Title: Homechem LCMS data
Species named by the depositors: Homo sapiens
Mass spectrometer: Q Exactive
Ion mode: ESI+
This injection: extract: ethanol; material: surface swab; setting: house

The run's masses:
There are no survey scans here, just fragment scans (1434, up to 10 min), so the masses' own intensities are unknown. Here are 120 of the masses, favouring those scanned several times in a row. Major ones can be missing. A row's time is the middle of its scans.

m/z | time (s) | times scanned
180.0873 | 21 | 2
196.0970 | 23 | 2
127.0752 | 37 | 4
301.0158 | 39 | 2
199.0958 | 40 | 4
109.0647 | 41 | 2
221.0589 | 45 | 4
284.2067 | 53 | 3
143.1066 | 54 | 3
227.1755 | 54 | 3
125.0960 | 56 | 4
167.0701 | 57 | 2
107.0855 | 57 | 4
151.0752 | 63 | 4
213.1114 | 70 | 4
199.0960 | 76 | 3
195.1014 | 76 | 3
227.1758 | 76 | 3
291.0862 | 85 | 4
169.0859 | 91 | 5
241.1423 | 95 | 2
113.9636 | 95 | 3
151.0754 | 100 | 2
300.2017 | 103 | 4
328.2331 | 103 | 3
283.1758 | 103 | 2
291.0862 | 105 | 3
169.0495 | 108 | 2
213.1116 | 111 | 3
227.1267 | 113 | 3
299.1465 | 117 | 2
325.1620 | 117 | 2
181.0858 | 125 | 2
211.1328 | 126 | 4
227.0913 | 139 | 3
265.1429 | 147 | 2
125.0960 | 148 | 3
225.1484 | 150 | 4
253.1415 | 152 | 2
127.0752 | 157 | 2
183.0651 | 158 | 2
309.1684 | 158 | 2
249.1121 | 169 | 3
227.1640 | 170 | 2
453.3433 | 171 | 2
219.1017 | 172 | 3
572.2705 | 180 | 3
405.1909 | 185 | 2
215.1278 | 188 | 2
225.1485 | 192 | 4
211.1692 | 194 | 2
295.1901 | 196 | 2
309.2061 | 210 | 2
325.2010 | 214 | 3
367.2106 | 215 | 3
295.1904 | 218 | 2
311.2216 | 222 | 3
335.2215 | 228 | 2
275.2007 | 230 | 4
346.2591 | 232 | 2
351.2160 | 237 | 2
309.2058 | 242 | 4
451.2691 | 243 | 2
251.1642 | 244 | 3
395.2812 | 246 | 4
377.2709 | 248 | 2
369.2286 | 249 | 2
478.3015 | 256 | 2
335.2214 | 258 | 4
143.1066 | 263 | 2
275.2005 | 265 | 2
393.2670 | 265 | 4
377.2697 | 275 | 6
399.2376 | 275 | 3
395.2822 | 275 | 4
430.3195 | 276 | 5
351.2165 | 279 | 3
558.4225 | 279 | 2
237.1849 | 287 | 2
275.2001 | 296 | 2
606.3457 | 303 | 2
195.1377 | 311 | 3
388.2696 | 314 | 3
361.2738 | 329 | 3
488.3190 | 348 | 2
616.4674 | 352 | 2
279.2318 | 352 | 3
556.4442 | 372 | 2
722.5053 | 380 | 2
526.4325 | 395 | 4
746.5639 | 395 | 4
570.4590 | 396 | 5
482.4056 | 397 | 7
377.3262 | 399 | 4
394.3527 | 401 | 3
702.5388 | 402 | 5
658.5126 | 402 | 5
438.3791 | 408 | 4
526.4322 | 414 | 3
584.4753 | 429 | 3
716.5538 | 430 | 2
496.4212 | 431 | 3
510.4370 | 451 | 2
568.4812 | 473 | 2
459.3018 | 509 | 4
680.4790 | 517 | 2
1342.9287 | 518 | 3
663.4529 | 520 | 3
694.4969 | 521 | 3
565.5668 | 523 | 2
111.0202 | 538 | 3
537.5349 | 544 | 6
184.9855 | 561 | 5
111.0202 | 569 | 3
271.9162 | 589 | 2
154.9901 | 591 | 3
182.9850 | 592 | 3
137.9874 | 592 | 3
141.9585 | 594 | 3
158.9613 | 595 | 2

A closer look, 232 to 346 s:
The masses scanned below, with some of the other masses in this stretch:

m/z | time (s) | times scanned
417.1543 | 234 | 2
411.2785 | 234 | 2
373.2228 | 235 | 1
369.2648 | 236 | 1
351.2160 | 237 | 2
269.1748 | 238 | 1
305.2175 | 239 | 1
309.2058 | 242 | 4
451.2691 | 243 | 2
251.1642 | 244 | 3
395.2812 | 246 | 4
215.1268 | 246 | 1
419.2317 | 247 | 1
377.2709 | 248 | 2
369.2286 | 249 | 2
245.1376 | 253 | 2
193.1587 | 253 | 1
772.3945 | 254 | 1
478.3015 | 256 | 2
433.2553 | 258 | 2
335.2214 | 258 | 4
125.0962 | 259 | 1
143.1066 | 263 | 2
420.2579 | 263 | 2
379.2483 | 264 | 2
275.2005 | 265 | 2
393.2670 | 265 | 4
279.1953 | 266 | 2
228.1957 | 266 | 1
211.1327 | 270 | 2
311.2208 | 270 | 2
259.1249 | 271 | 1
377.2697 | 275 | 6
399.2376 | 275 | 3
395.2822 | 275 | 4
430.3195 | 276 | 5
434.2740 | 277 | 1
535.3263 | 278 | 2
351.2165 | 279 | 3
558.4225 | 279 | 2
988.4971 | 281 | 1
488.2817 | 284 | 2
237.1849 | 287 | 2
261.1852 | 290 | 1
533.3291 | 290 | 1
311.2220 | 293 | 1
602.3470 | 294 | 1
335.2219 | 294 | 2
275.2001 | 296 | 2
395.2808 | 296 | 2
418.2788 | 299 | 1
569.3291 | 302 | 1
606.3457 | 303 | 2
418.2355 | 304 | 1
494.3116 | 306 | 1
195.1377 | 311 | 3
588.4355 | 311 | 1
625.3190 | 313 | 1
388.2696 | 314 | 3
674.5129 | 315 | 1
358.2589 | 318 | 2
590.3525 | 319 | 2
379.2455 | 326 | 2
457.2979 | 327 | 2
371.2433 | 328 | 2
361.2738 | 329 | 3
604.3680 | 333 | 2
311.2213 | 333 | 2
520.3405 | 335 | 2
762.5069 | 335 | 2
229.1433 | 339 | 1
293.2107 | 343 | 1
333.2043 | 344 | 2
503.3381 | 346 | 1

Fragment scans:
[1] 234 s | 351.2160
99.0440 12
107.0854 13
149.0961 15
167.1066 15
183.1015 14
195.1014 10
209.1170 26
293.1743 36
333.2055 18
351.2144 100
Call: Composition C20H31O5+; not identified further. Confidence 1.00.
Annotated peaks: m/z 351.2144 C20H31O5+ precursor | m/z 333.2055 C20H29O4+ (loss of H2O) | m/z 293.1743 C17H25O4+ (loss of C3H6O) | m/z 209.1170 C12H17O3+ (loss of C8H14O2) | m/z 195.1014 C11H15O3+ (loss of C9H16O2) | m/z 183.1015 C10H15O3+ (loss of C10H16O2) | m/z 167.1066 C10H15O2+ (loss of C10H16O3) | m/z 149.0961 C10H13O+ | m/z 107.0854 C8H11+ | m/z 99.0440 C5H7O2+

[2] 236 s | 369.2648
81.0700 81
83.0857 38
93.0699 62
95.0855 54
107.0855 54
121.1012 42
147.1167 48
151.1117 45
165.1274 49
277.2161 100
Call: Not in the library, but it fragments like MG 18:2 offset by +13.9793 = +O -H2. That gives C21H36O5 ([M+H]+). The formula is firmer than the structure.
Annotated peaks: m/z 277.2161 C18H29O2+ (loss of C3H8O3) | m/z 165.1274 C11H17O+ | m/z 151.1117 C10H15O+ | m/z 147.1167 C11H15+ | m/z 121.1012 C9H13+ | m/z 107.0855 C8H11+ | m/z 95.0855 C7H11+ | m/z 93.0699 C7H9+ | m/z 83.0857 C6H11+ | m/z 81.0700 C6H9+

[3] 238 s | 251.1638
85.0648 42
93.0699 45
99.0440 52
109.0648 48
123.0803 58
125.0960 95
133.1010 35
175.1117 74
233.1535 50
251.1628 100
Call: Ion C15H23O3+, likely [M+H]+ of C15H22O3; structure open. Confidence 0.79.
Annotated peaks: m/z 251.1628 C15H23O3+ precursor | m/z 233.1535 C15H21O2+ (loss of H2O) | m/z 175.1117 C12H15O+ (loss of C3H8O2) | m/z 133.1010 C10H13+ (loss of C5H10O3) | m/z 125.0960 C8H13O+ (loss of C7H10O2) | m/z 123.0803 C8H11O+ (loss of C7H12O2) | m/z 109.0648 C7H9O+ (loss of C8H14O2) | m/z 99.0440 C5H7O2+ (loss of C10H16O) | m/z 93.0699 C7H9+ (loss of C8H14O3) | m/z 85.0648 C5H9O+ (loss of C10H14O2)

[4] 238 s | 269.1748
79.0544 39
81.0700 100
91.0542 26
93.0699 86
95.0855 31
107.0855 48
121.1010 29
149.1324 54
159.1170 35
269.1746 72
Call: Composition C15H25O4+; not identified further. Confidence 1.00.
Annotated peaks: m/z 269.1746 C15H25O4+ precursor | m/z 159.1170 C12H15+ | m/z 149.1324 C11H17+ (loss of C4H8O4) | m/z 121.1010 C9H13+ (loss of C6H12O4) | m/z 107.0855 C8H11+ (loss of C7H14O4) | m/z 95.0855 C7H11+ (loss of C8H14O4) | m/z 93.0699 C7H9+ (loss of C8H16O4) | m/z 91.0542 C7H7+ (loss of C8H18O4) | m/z 81.0700 C6H9+ (loss of C9H16O4) | m/z 79.0544 C6H7+ (loss of C9H18O4)

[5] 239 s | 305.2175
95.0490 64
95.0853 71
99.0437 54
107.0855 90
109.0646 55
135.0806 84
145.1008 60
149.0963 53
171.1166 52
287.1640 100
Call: Small ions: 99.0437 C5H7O2+, 95.0853 C7H11+, 95.0490 C6H7O+.

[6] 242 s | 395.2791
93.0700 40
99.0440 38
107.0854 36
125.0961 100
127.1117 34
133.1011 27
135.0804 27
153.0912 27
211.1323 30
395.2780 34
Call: Tentative composition C23H39O5+. Confidence 0.77.
Annotated peaks: m/z 395.2780 C23H39O5+ precursor | m/z 211.1323 C12H19O3+ (loss of C11H20O2) | m/z 153.0912 C9H13O2+ | m/z 135.0804 C9H11O+ | m/z 133.1011 C10H13+ | m/z 127.1117 C8H15O+ | m/z 125.0961 C8H13O+ | m/z 107.0854 C8H11+ | m/z 99.0440 C5H7O2+ | m/z 93.0700 C7H9+

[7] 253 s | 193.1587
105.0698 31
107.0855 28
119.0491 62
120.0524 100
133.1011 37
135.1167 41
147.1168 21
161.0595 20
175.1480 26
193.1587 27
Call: Composition C13H21O+; not identified further. Confidence 1.00.
Annotated peaks: m/z 193.1587 C13H21O+ precursor | m/z 175.1480 C13H19+ (loss of H2O) | m/z 147.1168 C11H15+ (loss of C2H6O) | m/z 135.1167 C10H15+ (loss of C3H6O) | m/z 133.1011 C10H13+ (loss of C3H8O) | m/z 107.0855 C8H11+ (loss of C5H10O) | m/z 105.0698 C8H9+ (loss of C5H12O)

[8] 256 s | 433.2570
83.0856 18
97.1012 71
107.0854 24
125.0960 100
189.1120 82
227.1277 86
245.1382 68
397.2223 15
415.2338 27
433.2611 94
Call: Candidate ion formulas, none certain: C25H37O6+ 0.14. Small ions: 125.0960 C8H13O+, 107.0854 C8H11+, 97.1012 C7H13+, 83.0856 C6H11+.

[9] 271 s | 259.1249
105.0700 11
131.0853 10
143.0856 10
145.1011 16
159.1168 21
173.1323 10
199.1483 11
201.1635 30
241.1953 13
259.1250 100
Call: Small ions: 173.1323 C13H17+, 159.1168 C12H15+, 145.1011 C11H13+, 143.0856 C11H11+, 131.0853 C10H11+, 105.0700 C8H9+.

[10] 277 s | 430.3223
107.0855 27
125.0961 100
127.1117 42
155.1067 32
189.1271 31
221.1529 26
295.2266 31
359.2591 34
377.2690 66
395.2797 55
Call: Small ions: 155.1067 C9H15O2+, 127.1117 C8H15O+, 125.0961 C8H13O+, 107.0855 C8H11+.

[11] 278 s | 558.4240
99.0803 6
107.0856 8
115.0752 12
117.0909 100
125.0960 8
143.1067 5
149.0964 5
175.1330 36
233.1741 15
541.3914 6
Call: [M+NH4]+ of C27H56O10, probably PPG (9), CC(O)COC(C)COC(C)COC(C)COC(C)COC(C)COC(C)COC(C)COC(C)CO. Confidence 0.80.
Annotated peaks: m/z 233.1741 C12H25O4+ | m/z 175.1330 C9H19O3+ | m/z 149.0964 C10H13O+ | m/z 143.1067 C8H15O2+ | m/z 125.0960 C8H13O+ | m/z 117.0909 C6H13O2+ | m/z 115.0752 C6H11O2+ | m/z 107.0856 C8H11+ | m/z 99.0803 C6H11O+
Structure candidates for C27H56O10 [M+NH4]+, most likely first: PPG (9), CC(O)COC(C)COC(C)COC(C)COC(C)COC(C)COC(C)COC(C)COC(C)CO, p=0.80 | other, p=0.20

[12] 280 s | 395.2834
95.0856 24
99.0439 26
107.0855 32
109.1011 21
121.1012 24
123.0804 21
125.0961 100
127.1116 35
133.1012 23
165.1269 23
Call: Small ions: 165.1269 C11H17O+, 133.1012 C10H13+, 127.1116 C8H15O+, 125.0961 C8H13O+, 123.0804 C8H11O+, 121.1012 C9H13+, 109.1011 C8H13+, 107.0855 C8H11+, 99.0439 C5H7O2+, 95.0856 C7H11+.

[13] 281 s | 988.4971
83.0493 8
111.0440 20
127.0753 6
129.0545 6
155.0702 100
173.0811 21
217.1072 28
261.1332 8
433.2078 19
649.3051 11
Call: Ion C44H78NO23+, likely [M+NH4]+ of C44H74O23; structure open. Confidence 0.77.
Annotated peaks: m/z 649.3051 C30H49O15+ | m/z 433.2078 C20H33O10+ | m/z 261.1332 C12H21O6+ | m/z 217.1072 C10H17O5+ | m/z 173.0811 C8H13O4+ | m/z 155.0702 C8H11O3+ | m/z 129.0545 C6H9O3+ | m/z 127.0753 C7H11O2+ | m/z 111.0440 C6H7O2+ | m/z 83.0493 C5H7O+

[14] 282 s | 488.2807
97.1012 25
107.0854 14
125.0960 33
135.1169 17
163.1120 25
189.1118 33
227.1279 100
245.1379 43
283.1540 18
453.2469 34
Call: Small ions: 163.1120 C11H15O+, 135.1169 C10H15+, 125.0960 C8H13O+, 107.0854 C8H11+, 97.1012 C7H13+.

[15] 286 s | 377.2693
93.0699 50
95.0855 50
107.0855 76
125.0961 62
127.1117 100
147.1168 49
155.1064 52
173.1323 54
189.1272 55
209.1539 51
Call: Tentative composition C23H37O4+. A better scan would help confirm this. Confidence 0.77.
Annotated peaks: m/z 209.1539 C13H21O2+ (loss of C10H16O2) | m/z 189.1272 C13H17O+ (loss of C10H20O3) | m/z 173.1323 C13H17+ | m/z 155.1064 C9H15O2+ | m/z 147.1168 C11H15+ | m/z 127.1117 C8H15O+ | m/z 125.0961 C8H13O+ | m/z 107.0855 C8H11+ | m/z 95.0855 C7H11+ | m/z 93.0699 C7H9+

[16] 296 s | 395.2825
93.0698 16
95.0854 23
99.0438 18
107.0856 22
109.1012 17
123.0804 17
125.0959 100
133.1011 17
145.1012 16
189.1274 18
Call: Candidate ion formulas, none certain: C20H43O5S+ 0.59. Top candidate: [M+H]+ of C20H42O5S. Under C20H43O5S+: assigned ions: 189.1274 C13H17O+, 145.1012 C11H13+, 133.1011 C10H13+, 125.0959 C8H13O+, 123.0804 C8H11O+, 109.1012 C8H13+, 107.0856 C8H11+, 99.0438 C5H7O2+, 95.0854 C7H11+, 93.0698 C7H9+.

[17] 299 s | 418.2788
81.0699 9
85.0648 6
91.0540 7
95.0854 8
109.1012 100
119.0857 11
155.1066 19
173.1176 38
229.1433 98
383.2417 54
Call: Tentative composition C21H40NO7+. Confidence 0.56.
Annotated peaks: m/z 383.2417 C21H35O6+ (loss of H2O + NH3) | m/z 229.1433 C12H21O4+ (loss of C9H19NO3) | m/z 173.1176 C9H17O3+ | m/z 155.1066 C9H15O2+ | m/z 119.0857 C9H11+ | m/z 109.1012 C8H13+ | m/z 95.0854 C7H11+ | m/z 91.0540 C7H7+ | m/z 85.0648 C5H9O+ | m/z 81.0699 C6H9+

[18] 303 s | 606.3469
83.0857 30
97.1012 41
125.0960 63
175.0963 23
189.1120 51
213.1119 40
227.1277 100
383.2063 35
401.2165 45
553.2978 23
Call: Tentative composition C29H52NO12+.
Annotated peaks: m/z 401.2165 C20H33O8+ | m/z 383.2063 C20H31O7+ | m/z 227.1277 C12H19O4+ | m/z 213.1119 C11H17O4+ | m/z 189.1120 C9H17O4+ | m/z 175.0963 C8H15O4+ | m/z 125.0960 C8H13O+ | m/z 97.1012 C7H13+ | m/z 83.0857 C6H11+

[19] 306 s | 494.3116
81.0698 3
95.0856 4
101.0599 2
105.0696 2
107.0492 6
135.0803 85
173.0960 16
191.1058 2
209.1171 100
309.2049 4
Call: [M+NH4]+ of C27H40O7, probably CCCCOCCOCC(O)COc1ccc(C(C)(C)c2ccc(OCC(O)CO)cc2)cc1. Confidence 0.77. Likely class: Benzene and substituted derivatives.
Annotated peaks: m/z 209.1171 C12H17O3+ (*C(C)(C)c1ccc(OCC(O)CO)cc1) | m/z 173.0960 C12H13O+ | m/z 135.0803 C9H11O+ | m/z 107.0492 C7H7O+
Structure candidates for C27H40O7 [M+NH4]+, most likely first: CCCCOCCOCC(O)COc1ccc(C(C)(C)c2ccc(OCC(O)CO)cc2)cc1, p=0.77 | other, p=0.23

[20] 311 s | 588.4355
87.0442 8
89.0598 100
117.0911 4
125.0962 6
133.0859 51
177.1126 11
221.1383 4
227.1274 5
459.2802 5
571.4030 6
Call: Small ions: 133.0859 C6H13O3+, 125.0962 C8H13O+, 89.0598 C4H9O2+, 87.0442 C4H7O2+.

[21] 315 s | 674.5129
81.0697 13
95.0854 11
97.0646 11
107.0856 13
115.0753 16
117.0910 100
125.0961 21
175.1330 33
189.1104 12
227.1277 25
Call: Candidate ion formulas, none certain: C37H73NO7P+ 0.74; C44H68NO4+ 0.12. Top candidate: [M+H]+ of C37H72NO7P. Under C37H73NO7P+: assigned ions: 227.1277 C12H19O4+, 175.1330 C9H19O3+, 125.0961 C8H13O+, 117.0910 C6H13O2+, 115.0753 C6H11O2+, 107.0856 C8H11+, 97.0646 C6H9O+, 95.0854 C7H11+, 81.0697 C6H9+.

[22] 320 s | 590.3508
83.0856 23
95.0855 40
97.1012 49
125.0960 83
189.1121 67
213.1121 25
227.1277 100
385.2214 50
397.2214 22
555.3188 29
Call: Small ions: 125.0960 C8H13O+, 97.1012 C7H13+, 95.0855 C7H11+, 83.0856 C6H11+.

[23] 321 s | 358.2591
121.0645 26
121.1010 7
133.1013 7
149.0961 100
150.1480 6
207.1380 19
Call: Tentative composition C19H36NO5+. Another ion of the same compound would help confirm this. Confidence 0.83.
Annotated peaks: m/z 149.0961 C10H13O+ | m/z 133.1013 C10H13+ | m/z 121.1010 C9H13+ | m/z 121.0645 C8H9O+

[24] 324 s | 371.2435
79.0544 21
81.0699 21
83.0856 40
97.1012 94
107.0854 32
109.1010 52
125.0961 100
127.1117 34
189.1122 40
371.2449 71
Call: Ion C20H35O6+, likely [M+H]+ of C20H34O6; structure open. Confidence 0.81.
Annotated peaks: m/z 371.2449 C20H35O6+ precursor | m/z 189.1122 C9H17O4+ (loss of C11H18O2) | m/z 127.1117 C8H15O+ | m/z 125.0961 C8H13O+ | m/z 109.1010 C8H13+ | m/z 107.0854 C8H11+ | m/z 97.1012 C7H13+ | m/z 83.0856 C6H11+ | m/z 81.0699 C6H9+ | m/z 79.0544 C6H7+

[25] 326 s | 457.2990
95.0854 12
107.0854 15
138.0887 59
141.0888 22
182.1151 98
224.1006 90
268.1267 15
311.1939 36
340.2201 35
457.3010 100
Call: Small ions: 107.0854 C8H11+, 95.0854 C7H11+.

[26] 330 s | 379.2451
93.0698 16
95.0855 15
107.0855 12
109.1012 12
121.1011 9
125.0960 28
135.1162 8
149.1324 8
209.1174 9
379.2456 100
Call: Tentative composition C20H36NaO5+. Another ion of the same compound would help confirm this. Confidence 0.62.
Annotated peaks: m/z 379.2456 C20H36NaO5+ precursor | m/z 209.1174 C12H17O3+ | m/z 149.1324 C11H17+ | m/z 135.1162 C10H15+ | m/z 125.0960 C8H13O+ | m/z 121.1011 C9H13+ | m/z 109.1012 C8H13+ | m/z 107.0855 C8H11+ | m/z 95.0855 C7H11+ | m/z 93.0698 C7H9+

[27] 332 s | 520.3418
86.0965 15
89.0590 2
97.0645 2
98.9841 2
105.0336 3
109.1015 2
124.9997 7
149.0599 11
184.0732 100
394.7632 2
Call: Likely the lipid LPC 18:2 (C26H50NO7P, [M+H]+). Confidence 0.81.
Annotated peaks: m/z 184.0732 C5H15NO4P+ | m/z 149.0599 C9H9O2+ | m/z 124.9997 C2H6O4P+ | m/z 86.0965 C5H12N+

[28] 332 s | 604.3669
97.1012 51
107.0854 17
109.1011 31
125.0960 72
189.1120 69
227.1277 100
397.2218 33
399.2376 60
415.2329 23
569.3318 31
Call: Tentative composition C30H54NO11+.
Annotated peaks: m/z 569.3318 C30H49O10+ (loss of H2O + NH3) | m/z 415.2329 C21H35O8+ (loss of C9H19NO3) | m/z 399.2376 C21H35O7+ | m/z 397.2218 C21H33O7+ | m/z 227.1277 C12H19O4+ | m/z 189.1120 C9H17O4+ | m/z 125.0960 C8H13O+ | m/z 109.1011 C8H13+ | m/z 107.0854 C8H11+ | m/z 97.1012 C7H13+

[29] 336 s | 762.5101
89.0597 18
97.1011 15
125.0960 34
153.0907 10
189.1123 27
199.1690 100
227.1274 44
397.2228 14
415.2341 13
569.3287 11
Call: Small ions: 125.0960 C8H13O+, 97.1011 C7H13+, 89.0597 C4H9O2+.

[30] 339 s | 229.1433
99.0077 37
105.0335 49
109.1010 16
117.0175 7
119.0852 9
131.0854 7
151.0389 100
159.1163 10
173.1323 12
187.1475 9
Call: Ion C12H21O4+, likely [M+H]+ of C12H20O4; structure open.

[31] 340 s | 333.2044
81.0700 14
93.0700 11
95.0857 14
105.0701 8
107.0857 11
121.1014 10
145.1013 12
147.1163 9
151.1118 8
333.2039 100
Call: Tentative composition C18H30NaO4+. Another ion of the same compound would help confirm this. Confidence 0.78.
Annotated peaks: m/z 333.2039 C18H30NaO4+ precursor | m/z 151.1118 C10H15O+ (loss of C8H15NaO3) | m/z 147.1163 C11H15+ (loss of C7H15NaO4) | m/z 145.1013 C11H13+ | m/z 121.1014 C9H13+ | m/z 107.0857 C8H11+ | m/z 105.0701 C8H9+ | m/z 95.0857 C7H11+ | m/z 93.0700 C7H9+ | m/z 81.0700 C6H9+

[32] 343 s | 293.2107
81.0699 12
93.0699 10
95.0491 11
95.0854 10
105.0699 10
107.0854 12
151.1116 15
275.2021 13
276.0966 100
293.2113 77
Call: Composition C18H29O3+; not identified further.

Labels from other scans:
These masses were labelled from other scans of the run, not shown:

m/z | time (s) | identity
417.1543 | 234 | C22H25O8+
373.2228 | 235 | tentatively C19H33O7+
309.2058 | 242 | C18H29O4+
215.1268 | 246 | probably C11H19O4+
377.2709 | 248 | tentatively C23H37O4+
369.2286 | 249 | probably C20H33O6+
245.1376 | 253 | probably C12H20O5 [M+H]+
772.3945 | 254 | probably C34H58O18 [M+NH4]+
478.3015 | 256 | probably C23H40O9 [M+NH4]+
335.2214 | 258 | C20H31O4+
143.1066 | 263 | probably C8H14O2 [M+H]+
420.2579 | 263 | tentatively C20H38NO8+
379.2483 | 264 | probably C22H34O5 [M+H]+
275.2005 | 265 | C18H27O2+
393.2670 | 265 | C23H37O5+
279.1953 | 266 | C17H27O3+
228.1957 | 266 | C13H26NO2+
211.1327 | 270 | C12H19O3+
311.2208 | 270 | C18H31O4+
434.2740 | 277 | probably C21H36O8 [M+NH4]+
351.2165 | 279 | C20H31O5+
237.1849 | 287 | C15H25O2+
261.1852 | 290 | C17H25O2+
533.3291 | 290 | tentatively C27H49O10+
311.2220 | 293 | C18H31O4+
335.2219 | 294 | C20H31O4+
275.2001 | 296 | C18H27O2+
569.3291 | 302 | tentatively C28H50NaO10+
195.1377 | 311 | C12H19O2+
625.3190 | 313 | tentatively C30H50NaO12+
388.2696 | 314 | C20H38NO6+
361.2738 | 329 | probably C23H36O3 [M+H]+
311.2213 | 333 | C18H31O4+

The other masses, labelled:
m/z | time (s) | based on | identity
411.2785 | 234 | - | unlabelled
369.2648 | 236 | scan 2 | probably C21H36O5 [M+H]+
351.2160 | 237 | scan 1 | C20H31O5+
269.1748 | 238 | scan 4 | C15H25O4+
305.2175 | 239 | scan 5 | unlabelled
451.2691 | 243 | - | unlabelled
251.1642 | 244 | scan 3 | probably C15H22O3 [M+H]+
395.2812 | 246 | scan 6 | tentatively C23H39O5+
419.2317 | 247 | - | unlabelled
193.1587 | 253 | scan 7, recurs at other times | C13H21O+ (perhaps background, or a peak's tail)
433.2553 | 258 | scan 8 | unlabelled
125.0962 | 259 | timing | probably [M+H-H2O]+ of the molecule that gives 143.1066 (C8H14O2)
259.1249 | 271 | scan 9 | unlabelled
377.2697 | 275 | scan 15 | tentatively C23H37O4+
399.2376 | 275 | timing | probably [M+H-H2O]+ of the molecule that gives 434.2740 (C21H36O8)
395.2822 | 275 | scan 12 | unlabelled
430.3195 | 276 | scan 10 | unlabelled
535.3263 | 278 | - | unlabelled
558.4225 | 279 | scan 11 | likely PPG (9), C27H56O10 [M+NH4]+, usually a lab contaminant
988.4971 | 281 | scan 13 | probably C44H74O23 [M+NH4]+
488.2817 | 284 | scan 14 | unlabelled
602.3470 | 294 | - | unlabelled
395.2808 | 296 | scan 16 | unlabelled
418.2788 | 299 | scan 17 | tentatively C21H40NO7+
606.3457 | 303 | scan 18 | tentatively C29H52NO12+
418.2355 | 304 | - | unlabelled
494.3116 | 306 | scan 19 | likely CCCCOCCOCC(O)COc1ccc(C(C)(C)c2ccc(OCC(O)CO)cc2)cc1, C27H40O7 [M+NH4]+, usually a lab contaminant
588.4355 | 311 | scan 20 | unlabelled
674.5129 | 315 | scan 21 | unlabelled
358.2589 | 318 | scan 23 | tentatively C19H36NO5+
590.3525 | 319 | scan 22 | unlabelled
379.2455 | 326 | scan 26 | tentatively C20H36NaO5+
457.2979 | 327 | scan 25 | unlabelled
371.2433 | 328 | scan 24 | probably C20H34O6 [M+H]+
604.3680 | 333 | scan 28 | tentatively C30H54NO11+
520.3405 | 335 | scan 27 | likely LPC 18:2, C26H50NO7P [M+H]+
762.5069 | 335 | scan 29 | unlabelled
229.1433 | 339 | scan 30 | probably C12H20O4 [M+H]+
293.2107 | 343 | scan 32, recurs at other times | probably C18H29O3+ (perhaps background, or a peak's tail)
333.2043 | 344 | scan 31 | tentatively C18H30NaO4+
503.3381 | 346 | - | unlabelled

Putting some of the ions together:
- At 263 s, 2 masses probably come from one molecule, C8H14O2: 143.1066 [M+H]+ and 125.0962 [M+H-H2O]+.
- At 277 s, 2 masses probably come from one molecule, C21H36O8: 434.2740 [M+NH4]+ and 399.2376 [M+H-H2O]+.